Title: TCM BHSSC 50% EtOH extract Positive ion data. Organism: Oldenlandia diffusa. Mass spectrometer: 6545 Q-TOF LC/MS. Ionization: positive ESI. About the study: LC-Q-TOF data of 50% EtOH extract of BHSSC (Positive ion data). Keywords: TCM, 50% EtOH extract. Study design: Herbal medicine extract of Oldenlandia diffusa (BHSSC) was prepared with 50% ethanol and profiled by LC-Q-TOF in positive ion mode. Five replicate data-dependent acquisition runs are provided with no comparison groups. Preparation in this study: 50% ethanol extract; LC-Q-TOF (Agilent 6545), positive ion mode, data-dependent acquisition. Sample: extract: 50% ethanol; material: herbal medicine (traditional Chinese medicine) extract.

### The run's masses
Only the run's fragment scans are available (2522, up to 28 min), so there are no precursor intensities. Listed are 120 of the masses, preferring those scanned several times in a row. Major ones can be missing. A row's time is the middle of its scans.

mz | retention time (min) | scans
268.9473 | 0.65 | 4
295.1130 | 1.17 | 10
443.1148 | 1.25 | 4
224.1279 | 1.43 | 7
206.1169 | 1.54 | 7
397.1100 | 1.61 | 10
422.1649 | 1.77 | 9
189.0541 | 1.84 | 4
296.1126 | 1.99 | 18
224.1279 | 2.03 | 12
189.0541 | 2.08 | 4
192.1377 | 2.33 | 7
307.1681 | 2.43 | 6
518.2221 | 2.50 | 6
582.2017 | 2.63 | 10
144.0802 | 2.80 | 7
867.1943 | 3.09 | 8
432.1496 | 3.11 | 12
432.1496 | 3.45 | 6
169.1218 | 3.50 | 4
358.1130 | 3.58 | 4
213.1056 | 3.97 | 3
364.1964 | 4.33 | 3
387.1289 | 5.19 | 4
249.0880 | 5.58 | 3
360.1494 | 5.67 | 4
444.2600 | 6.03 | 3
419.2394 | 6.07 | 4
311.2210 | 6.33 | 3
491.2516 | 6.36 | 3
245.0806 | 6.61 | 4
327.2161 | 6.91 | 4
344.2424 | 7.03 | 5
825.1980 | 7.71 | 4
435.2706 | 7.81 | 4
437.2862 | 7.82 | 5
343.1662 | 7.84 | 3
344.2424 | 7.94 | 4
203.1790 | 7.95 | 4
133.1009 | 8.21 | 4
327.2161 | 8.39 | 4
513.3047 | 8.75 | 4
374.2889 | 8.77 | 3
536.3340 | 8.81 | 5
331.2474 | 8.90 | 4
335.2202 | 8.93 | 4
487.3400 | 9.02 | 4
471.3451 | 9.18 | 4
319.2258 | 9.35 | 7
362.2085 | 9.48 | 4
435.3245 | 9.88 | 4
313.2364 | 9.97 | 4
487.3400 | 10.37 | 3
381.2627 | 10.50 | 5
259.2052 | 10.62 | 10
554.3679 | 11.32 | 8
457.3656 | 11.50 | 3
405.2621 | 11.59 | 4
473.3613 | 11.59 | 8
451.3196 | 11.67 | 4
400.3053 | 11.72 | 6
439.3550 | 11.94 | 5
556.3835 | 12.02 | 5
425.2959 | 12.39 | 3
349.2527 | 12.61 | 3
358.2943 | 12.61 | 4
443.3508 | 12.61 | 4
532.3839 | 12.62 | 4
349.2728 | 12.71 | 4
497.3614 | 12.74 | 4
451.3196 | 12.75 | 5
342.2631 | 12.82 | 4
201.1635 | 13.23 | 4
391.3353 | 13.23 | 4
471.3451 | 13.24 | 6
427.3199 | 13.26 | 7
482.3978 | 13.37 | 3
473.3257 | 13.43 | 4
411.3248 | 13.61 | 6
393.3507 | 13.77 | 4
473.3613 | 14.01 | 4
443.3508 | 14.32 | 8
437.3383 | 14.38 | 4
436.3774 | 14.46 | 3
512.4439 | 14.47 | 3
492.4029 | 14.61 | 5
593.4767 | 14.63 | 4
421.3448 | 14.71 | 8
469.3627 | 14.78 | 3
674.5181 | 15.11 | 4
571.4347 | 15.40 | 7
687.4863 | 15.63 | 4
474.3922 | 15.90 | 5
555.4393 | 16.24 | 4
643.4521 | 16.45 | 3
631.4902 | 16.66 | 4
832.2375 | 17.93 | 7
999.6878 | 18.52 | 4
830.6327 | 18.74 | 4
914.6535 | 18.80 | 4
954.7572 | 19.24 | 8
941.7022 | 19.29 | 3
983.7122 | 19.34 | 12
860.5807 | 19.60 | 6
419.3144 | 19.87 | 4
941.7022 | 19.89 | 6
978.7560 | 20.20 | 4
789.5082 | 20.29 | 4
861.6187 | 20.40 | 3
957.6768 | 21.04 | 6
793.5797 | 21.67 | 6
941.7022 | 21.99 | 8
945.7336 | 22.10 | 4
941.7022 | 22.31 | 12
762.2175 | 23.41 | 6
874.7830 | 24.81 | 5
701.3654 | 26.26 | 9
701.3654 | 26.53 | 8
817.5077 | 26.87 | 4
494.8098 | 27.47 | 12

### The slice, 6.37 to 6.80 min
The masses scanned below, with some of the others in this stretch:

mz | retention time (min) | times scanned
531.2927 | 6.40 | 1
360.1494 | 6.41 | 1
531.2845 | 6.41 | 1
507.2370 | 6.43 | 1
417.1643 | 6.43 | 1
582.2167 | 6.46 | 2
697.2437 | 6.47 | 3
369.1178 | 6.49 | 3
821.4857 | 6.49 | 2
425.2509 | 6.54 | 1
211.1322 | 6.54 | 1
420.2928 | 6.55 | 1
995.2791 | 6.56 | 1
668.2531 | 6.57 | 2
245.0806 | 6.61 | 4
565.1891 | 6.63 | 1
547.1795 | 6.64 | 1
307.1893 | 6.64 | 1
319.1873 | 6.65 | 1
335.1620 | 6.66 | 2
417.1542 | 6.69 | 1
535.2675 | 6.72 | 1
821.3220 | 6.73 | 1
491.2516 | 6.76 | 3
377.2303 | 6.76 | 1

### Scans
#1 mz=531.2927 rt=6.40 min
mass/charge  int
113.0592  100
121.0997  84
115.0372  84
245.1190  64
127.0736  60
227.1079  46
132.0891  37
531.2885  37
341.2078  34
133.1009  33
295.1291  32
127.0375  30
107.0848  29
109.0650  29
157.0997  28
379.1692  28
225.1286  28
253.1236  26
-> Ion formula probably C30H43O8+. (p = 0.66).
Peak formulas, by exact mass: m/z 531.2885 C30H43O8+ precursor; m/z 341.2078 C22H29O3+; m/z 253.1236 C17H17O2+; m/z 157.0997 C12H13+; m/z 127.0736 C7H11O2+; m/z 127.0375 C6H7O3+; m/z 115.0372 C5H7O3+; m/z 113.0592 C6H9O2+; m/z 109.0650 C7H9O+; m/z 107.0848 C8H11+

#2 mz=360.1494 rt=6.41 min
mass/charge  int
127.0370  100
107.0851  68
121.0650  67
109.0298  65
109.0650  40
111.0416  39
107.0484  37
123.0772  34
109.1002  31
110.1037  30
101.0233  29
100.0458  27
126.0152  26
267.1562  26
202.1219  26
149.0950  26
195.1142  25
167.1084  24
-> Low-mass fragments fit 107.0851 C8H11+, 101.0233 C4H5O3+.

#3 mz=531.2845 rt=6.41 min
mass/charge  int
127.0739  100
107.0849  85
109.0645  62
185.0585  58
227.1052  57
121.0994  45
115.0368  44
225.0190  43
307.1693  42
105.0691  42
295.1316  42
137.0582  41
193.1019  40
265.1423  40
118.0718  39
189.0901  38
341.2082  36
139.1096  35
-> Low-mass fragments fit 107.0849 C8H11+.

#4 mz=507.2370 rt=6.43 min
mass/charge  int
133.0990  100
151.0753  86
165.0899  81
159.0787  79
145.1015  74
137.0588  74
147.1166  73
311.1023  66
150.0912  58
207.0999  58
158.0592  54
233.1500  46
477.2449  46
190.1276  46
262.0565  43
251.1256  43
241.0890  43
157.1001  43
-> Low-mass fragments fit 147.1166 C11H15+, 145.1015 C11H13+.

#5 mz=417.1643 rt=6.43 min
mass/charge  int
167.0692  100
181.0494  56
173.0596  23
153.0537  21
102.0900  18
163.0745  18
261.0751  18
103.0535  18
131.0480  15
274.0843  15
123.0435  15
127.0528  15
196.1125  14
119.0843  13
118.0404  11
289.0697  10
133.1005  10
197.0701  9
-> Ranked ion formulas (unconfirmed): C21H25N2O7+ 0.13.

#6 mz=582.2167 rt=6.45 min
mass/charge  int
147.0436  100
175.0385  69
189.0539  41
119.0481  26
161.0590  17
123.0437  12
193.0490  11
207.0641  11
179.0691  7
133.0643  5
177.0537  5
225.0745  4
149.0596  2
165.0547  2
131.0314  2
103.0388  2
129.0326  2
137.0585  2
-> Likely formula C27H32O13 ([M+NH4]+, ion C27H36NO13+). (p = 0.95). Likely class: Prenol lipids.
Peak formulas, by exact mass: m/z 207.0641 C11H11O4+; m/z 193.0490 C10H9O4+; m/z 189.0539 C11H9O3+; m/z 179.0691 C10H11O3+; m/z 177.0537 C10H9O3+; m/z 175.0385 C10H7O3+; m/z 161.0590 C10H9O2+; m/z 147.0436 C9H7O2+; m/z 133.0643 C9H9O+; m/z 123.0437 C7H7O2+; m/z 119.0481 C8H7O+

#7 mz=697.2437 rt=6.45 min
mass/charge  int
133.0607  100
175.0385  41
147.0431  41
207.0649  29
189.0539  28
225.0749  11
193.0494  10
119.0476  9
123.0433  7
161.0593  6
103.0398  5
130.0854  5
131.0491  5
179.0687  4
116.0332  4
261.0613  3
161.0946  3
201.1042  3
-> Ion formula probably C31H41N2O16+. (p = 0.80).
Peak formulas, by exact mass: m/z 225.0749 C11H13O5+; m/z 207.0649 C11H11O4+; m/z 193.0494 C10H9O4+; m/z 189.0539 C11H9O3+; m/z 179.0687 C10H11O3+; m/z 175.0385 C10H7O3+; m/z 161.0593 C10H9O2+; m/z 147.0431 C9H7O2+; m/z 133.0607 C4H9N2O3+; m/z 131.0491 C9H7O+; m/z 130.0854 C6H12NO2+; m/z 123.0433 C7H7O2+; m/z 119.0476 C8H7O+; m/z 103.0398 C4H7O3+

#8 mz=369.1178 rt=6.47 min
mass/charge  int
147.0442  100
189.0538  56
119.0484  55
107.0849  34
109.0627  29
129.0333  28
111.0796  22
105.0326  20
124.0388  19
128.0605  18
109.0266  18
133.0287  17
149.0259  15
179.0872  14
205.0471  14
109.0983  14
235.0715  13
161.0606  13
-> Ion formula probably C17H21O9+. (p = 0.87).
Peak formulas, by exact mass: m/z 205.0471 C11H9O4+; m/z 189.0538 C11H9O3+; m/z 147.0442 C9H7O2+; m/z 133.0287 C8H5O2+; m/z 129.0333 C9H5O+; m/z 119.0484 C8H7O+; m/z 111.0796 C7H11O+; m/z 109.0266 C6H5O2+; m/z 107.0849 C8H11+; m/z 105.0326 C7H5O+

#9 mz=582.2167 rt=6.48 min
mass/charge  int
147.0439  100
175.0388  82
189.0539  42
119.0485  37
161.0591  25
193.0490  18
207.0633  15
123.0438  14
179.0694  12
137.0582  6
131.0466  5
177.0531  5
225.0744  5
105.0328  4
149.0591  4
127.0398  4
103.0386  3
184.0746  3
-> Likely formula C27H32O13 ([M+NH4]+, ion C27H36NO13+). (p = 0.95). Likely class: Prenol lipids.
Peak formulas, by exact mass: m/z 225.0744 C11H13O5+; m/z 207.0633 C11H11O4+; m/z 193.0490 C10H9O4+; m/z 189.0539 C11H9O3+; m/z 179.0694 C10H11O3+; m/z 177.0531 C10H9O3+; m/z 175.0388 C10H7O3+; m/z 161.0591 C10H9O2+; m/z 147.0439 C9H7O2+; m/z 137.0582 C8H9O2+; m/z 123.0438 C7H7O2+; m/z 119.0485 C8H7O+; m/z 105.0328 C7H5O+

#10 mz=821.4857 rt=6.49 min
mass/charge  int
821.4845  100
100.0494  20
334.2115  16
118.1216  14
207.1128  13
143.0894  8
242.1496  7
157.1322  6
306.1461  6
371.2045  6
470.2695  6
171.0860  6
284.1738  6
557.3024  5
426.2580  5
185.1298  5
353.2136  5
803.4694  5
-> Mass differences fit H2O to 803.4694. Low-mass fragments fit 171.0860 C6H11N4O2+, 118.1216 C6H16NO+.

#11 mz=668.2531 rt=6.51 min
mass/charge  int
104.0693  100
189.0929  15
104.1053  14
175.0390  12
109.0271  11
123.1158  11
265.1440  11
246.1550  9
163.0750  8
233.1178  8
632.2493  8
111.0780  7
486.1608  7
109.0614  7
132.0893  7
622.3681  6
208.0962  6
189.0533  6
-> Low-mass fragments fit 104.1053 C5H14NO+, 104.0693 C4H10NO2+.

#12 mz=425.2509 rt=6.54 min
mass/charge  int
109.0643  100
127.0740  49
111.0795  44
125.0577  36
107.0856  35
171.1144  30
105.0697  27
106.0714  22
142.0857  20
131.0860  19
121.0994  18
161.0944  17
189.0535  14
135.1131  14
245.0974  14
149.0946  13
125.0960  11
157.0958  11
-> Low-mass fragments fit 131.0860 C10H11+, 107.0856 C8H11+, 105.0697 C8H9+.

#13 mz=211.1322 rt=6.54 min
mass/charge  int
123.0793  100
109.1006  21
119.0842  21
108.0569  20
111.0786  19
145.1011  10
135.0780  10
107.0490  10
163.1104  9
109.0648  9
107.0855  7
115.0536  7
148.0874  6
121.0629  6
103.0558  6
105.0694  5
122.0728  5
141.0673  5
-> Likely formula C12H18O3 ([M+H]+, ion C12H19O3+). (p = 0.92).
Peak formulas, by exact mass: m/z 163.1104 C11H15O+ (loss of CH4O2); m/z 145.1011 C11H13+; m/z 123.0793 C8H11O+ (loss of C4H8O2); m/z 119.0842 C9H11+ (loss of C3H8O3); m/z 115.0536 C9H7+; m/z 109.1006 C8H13+; m/z 109.0648 C7H9O+; m/z 107.0855 C8H11+; m/z 107.0490 C7H7O+; m/z 105.0694 C8H9+

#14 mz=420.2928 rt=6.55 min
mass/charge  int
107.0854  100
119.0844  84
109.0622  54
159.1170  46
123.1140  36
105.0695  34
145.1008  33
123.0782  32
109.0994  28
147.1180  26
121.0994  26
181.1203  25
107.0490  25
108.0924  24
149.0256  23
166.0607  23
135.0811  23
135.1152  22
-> Low-mass fragments fit 159.1170 C12H15+, 145.1008 C11H13+, 135.0811 C9H11O+, 107.0854 C8H11+, 105.0695 C8H9+.

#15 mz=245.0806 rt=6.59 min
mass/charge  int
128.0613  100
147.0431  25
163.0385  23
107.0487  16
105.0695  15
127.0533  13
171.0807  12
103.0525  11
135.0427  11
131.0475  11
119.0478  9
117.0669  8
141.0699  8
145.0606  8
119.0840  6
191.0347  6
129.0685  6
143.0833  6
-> Likely formula C14H12O4 ([M+H]+, ion C14H13O4+). (p = 0.97). Likely class: Coumarins and derivatives.
Peak formulas, by exact mass: m/z 191.0347 C10H7O4+ (loss of C4H6); m/z 171.0807 C12H11O+ (loss of C2H2O3); m/z 163.0385 C9H7O3+ (loss of C5H6O); m/z 147.0431 C9H7O2+ (loss of C5H6O2); m/z 141.0699 C11H9+; m/z 135.0427 C8H7O2+; m/z 131.0475 C9H7O+; m/z 129.0685 C10H9+; m/z 127.0533 C10H7+; m/z 119.0478 C8H7O+; m/z 107.0487 C7H7O+; m/z 105.0695 C8H9+; m/z 103.0525 C8H7+

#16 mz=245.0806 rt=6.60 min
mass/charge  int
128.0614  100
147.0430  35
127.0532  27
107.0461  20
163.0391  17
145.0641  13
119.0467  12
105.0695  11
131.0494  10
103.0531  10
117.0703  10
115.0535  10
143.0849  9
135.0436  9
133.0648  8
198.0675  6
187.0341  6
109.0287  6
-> Likely formula C14H12O4 ([M+H]+, ion C14H13O4+). (p = 0.96). Likely class: Coumarins and derivatives.
Peak formulas, by exact mass: m/z 163.0391 C9H7O3+ (loss of C5H6O); m/z 147.0430 C9H7O2+ (loss of C5H6O2); m/z 145.0641 C10H9O+; m/z 143.0849 C11H11+; m/z 135.0436 C8H7O2+; m/z 133.0648 C9H9O+; m/z 131.0494 C9H7O+; m/z 127.0532 C10H7+; m/z 117.0703 C9H9+; m/z 115.0535 C9H7+; m/z 109.0287 C6H5O2+; m/z 105.0695 C8H9+; m/z 103.0531 C8H7+

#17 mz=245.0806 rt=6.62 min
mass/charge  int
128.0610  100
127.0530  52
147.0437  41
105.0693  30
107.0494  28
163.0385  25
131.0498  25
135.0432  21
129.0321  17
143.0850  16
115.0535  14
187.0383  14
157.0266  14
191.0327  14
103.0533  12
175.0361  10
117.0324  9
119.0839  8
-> Likely formula C14H12O4 ([M+H]+, ion C14H13O4+). (p = 0.96). Likely class: Coumarins and derivatives.
Peak formulas, by exact mass: m/z 191.0327 C10H7O4+ (loss of C4H6); m/z 187.0383 C11H7O3+ (loss of C3H6O); m/z 163.0385 C9H7O3+ (loss of C5H6O); m/z 147.0437 C9H7O2+ (loss of C5H6O2); m/z 143.0850 C11H11+; m/z 135.0432 C8H7O2+; m/z 131.0498 C9H7O+; m/z 129.0321 C9H5O+; m/z 127.0530 C10H7+; m/z 117.0324 C8H5O+; m/z 115.0535 C9H7+; m/z 107.0494 C7H7O+; m/z 105.0693 C8H9+; m/z 103.0533 C8H7+

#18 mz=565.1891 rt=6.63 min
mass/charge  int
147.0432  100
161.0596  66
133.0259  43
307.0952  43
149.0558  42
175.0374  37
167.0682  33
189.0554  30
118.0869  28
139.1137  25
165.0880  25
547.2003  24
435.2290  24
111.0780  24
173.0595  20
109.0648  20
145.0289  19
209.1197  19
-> Ion formula probably C27H33O13+. This ion alone may not settle the call. (p = 0.55).
Peak formulas, by exact mass: m/z 307.0952 C19H15O4+; m/z 189.0554 C11H9O3+; m/z 175.0374 C10H7O3+; m/z 173.0595 C11H9O2+; m/z 167.0682 C9H11O3+; m/z 161.0596 C10H9O2+; m/z 147.0432 C9H7O2+; m/z 145.0289 C9H5O2+; m/z 109.0648 C7H9O+

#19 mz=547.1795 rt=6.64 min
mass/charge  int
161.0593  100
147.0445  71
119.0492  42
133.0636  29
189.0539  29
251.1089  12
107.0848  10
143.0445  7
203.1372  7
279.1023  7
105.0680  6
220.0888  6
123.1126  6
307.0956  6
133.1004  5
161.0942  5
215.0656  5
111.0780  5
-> Likely formula C27H30O12 ([M+H]+, ion C27H31O12+). (p = 0.71).
Peak formulas, by exact mass: m/z 307.0956 C19H15O4+; m/z 279.1023 C18H15O3+; m/z 189.0539 C11H9O3+; m/z 161.0942 C11H13O+; m/z 161.0593 C10H9O2+; m/z 147.0445 C9H7O2+; m/z 133.0636 C9H9O+; m/z 119.0492 C8H7O+; m/z 107.0848 C8H11+

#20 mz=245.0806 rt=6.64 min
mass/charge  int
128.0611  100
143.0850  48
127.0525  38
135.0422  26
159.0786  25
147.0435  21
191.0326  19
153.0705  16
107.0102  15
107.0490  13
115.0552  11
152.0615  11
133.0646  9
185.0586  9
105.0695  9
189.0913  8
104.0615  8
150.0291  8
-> Likely formula C14H12O4 ([M+H]+, ion C14H13O4+). (p = 0.95).
Peak formulas, by exact mass: m/z 191.0326 C10H7O4+ (loss of C4H6); m/z 189.0913 C12H13O2+ (loss of C2O2); m/z 185.0586 C12H9O2+ (loss of C2H4O2); m/z 159.0786 C11H11O+ (loss of C3H2O3); m/z 153.0705 C12H9+ (loss of C2H4O4); m/z 147.0435 C9H7O2+ (loss of C5H6O2); m/z 143.0850 C11H11+; m/z 135.0422 C8H7O2+; m/z 133.0646 C9H9O+; m/z 127.0525 C10H7+; m/z 115.0552 C9H7+; m/z 107.0490 C7H7O+; m/z 105.0695 C8H9+

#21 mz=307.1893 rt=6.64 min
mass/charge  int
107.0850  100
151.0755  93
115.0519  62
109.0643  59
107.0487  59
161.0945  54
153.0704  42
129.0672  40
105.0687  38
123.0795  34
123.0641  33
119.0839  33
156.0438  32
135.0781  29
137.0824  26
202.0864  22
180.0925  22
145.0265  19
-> Ion formula probably C18H27O4+. (p = 0.76).
Peak formulas, by exact mass: m/z 161.0945 C11H13O+; m/z 153.0704 C12H9+; m/z 151.0755 C9H11O2+; m/z 145.0265 C9H5O2+; m/z 123.0795 C8H11O+; m/z 123.0641 C4H11O4+; m/z 119.0839 C9H11+; m/z 109.0643 C7H9O+; m/z 107.0850 C8H11+; m/z 107.0487 C7H7O+; m/z 105.0687 C8H9+

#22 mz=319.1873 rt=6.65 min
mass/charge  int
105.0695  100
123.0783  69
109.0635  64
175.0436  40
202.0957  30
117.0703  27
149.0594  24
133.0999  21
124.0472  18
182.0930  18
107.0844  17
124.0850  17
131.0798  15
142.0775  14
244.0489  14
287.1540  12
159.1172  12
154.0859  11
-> Low-mass fragments fit 131.0798 C5H11N2O2+, 117.0703 C9H9+, 105.0695 C8H9+.

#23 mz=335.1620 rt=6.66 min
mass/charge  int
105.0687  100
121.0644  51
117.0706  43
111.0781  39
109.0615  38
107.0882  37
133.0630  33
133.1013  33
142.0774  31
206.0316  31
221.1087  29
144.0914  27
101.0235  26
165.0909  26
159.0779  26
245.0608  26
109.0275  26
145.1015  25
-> [M+Na]+ of C20H24O3; best candidate, uncertain: trenbolone acetate, CC(=O)OC1CCC2C3CCC4=CC(=O)CCC4=C3C=CC12C. (p = 0.61).
Peak formulas, by exact mass: m/z 165.0909 C10H13O2+; m/z 159.0779 C9H12NaO+; m/z 145.1015 C11H13+; m/z 121.0644 C8H9O+; m/z 117.0706 C9H9+; m/z 111.0781 C5H12NaO+; m/z 109.0615 C5H10NaO+; m/z 109.0275 C6H5O2+; m/z 105.0687 C8H9+; m/z 101.0235 C4H5O3+
Chance of each structure for C20H24O3 [M+Na]+: trenbolone acetate, CC(=O)OC1CCC2C3CCC4=CC(=O)CCC4=C3C=CC12C, p=0.61; something else, p=0.39

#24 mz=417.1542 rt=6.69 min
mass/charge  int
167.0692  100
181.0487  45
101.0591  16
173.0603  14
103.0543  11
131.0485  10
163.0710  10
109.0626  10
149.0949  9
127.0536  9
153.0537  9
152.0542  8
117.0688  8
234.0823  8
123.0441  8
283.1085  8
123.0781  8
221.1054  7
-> Ion formula probably C22H25O8+. (p = 0.54).
Peak formulas, by exact mass: m/z 283.1085 C21H15O+; m/z 181.0487 C9H9O4+; m/z 173.0603 C11H9O2+; m/z 167.0692 C9H11O3+; m/z 153.0537 C8H9O3+; m/z 149.0949 C10H13O+; m/z 131.0485 C9H7O+; m/z 127.0536 C10H7+; m/z 123.0441 C7H7O2+; m/z 117.0688 C9H9+; m/z 103.0543 C8H7+; m/z 101.0591 C5H9O2+

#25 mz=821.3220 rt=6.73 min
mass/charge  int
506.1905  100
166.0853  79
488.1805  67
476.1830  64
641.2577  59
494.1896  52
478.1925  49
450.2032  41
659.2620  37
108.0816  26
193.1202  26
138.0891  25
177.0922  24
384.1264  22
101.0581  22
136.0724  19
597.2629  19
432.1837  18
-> Mass differences fit C6H12O6 to 641.2577. Low-mass fragments fit 108.0816 C7H10N+.

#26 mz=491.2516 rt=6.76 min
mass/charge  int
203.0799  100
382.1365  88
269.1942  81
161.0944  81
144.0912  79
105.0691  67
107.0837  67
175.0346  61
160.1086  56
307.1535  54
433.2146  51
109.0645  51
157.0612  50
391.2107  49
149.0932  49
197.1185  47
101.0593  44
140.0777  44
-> Not annotated.

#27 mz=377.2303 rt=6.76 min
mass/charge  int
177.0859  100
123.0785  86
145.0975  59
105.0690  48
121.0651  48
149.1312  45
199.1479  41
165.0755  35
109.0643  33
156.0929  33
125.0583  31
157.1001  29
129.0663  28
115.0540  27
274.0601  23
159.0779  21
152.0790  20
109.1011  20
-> Likely formula C22H32O5 ([M+H]+, ion C22H33O5+). Some main peaks are unassigned, so the spectrum may be mixed.

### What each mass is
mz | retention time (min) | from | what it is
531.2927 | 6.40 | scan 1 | tentatively C30H43O8+
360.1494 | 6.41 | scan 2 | unknown
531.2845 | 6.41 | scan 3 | unknown
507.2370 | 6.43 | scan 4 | unknown
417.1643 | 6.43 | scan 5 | unknown
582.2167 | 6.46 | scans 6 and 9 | probably C27H32O13 [M+NH4]+
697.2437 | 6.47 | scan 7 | tentatively C31H41N2O16+
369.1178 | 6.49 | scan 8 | tentatively C17H21O9+
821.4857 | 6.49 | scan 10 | unknown
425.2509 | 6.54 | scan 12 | unknown
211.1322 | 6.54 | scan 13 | probably C12H18O3 [M+H]+
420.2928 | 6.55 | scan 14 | unknown
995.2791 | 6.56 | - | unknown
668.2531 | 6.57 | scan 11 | unknown
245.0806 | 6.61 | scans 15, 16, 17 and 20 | probably C14H12O4 [M+H]+
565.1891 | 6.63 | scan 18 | tentatively C27H33O13+
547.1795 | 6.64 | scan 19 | probably C27H30O12 [M+H]+
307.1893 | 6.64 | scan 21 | tentatively C18H27O4+
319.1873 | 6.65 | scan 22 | unknown
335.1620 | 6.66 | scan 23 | tentatively trenbolone acetate, C20H24O3 [M+Na]+
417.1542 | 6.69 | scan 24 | tentatively C22H25O8+
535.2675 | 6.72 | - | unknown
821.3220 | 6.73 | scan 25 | unknown
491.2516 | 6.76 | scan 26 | unknown
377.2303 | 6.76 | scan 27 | probably C22H32O5 [M+H]+ (the spectrum may be mixed)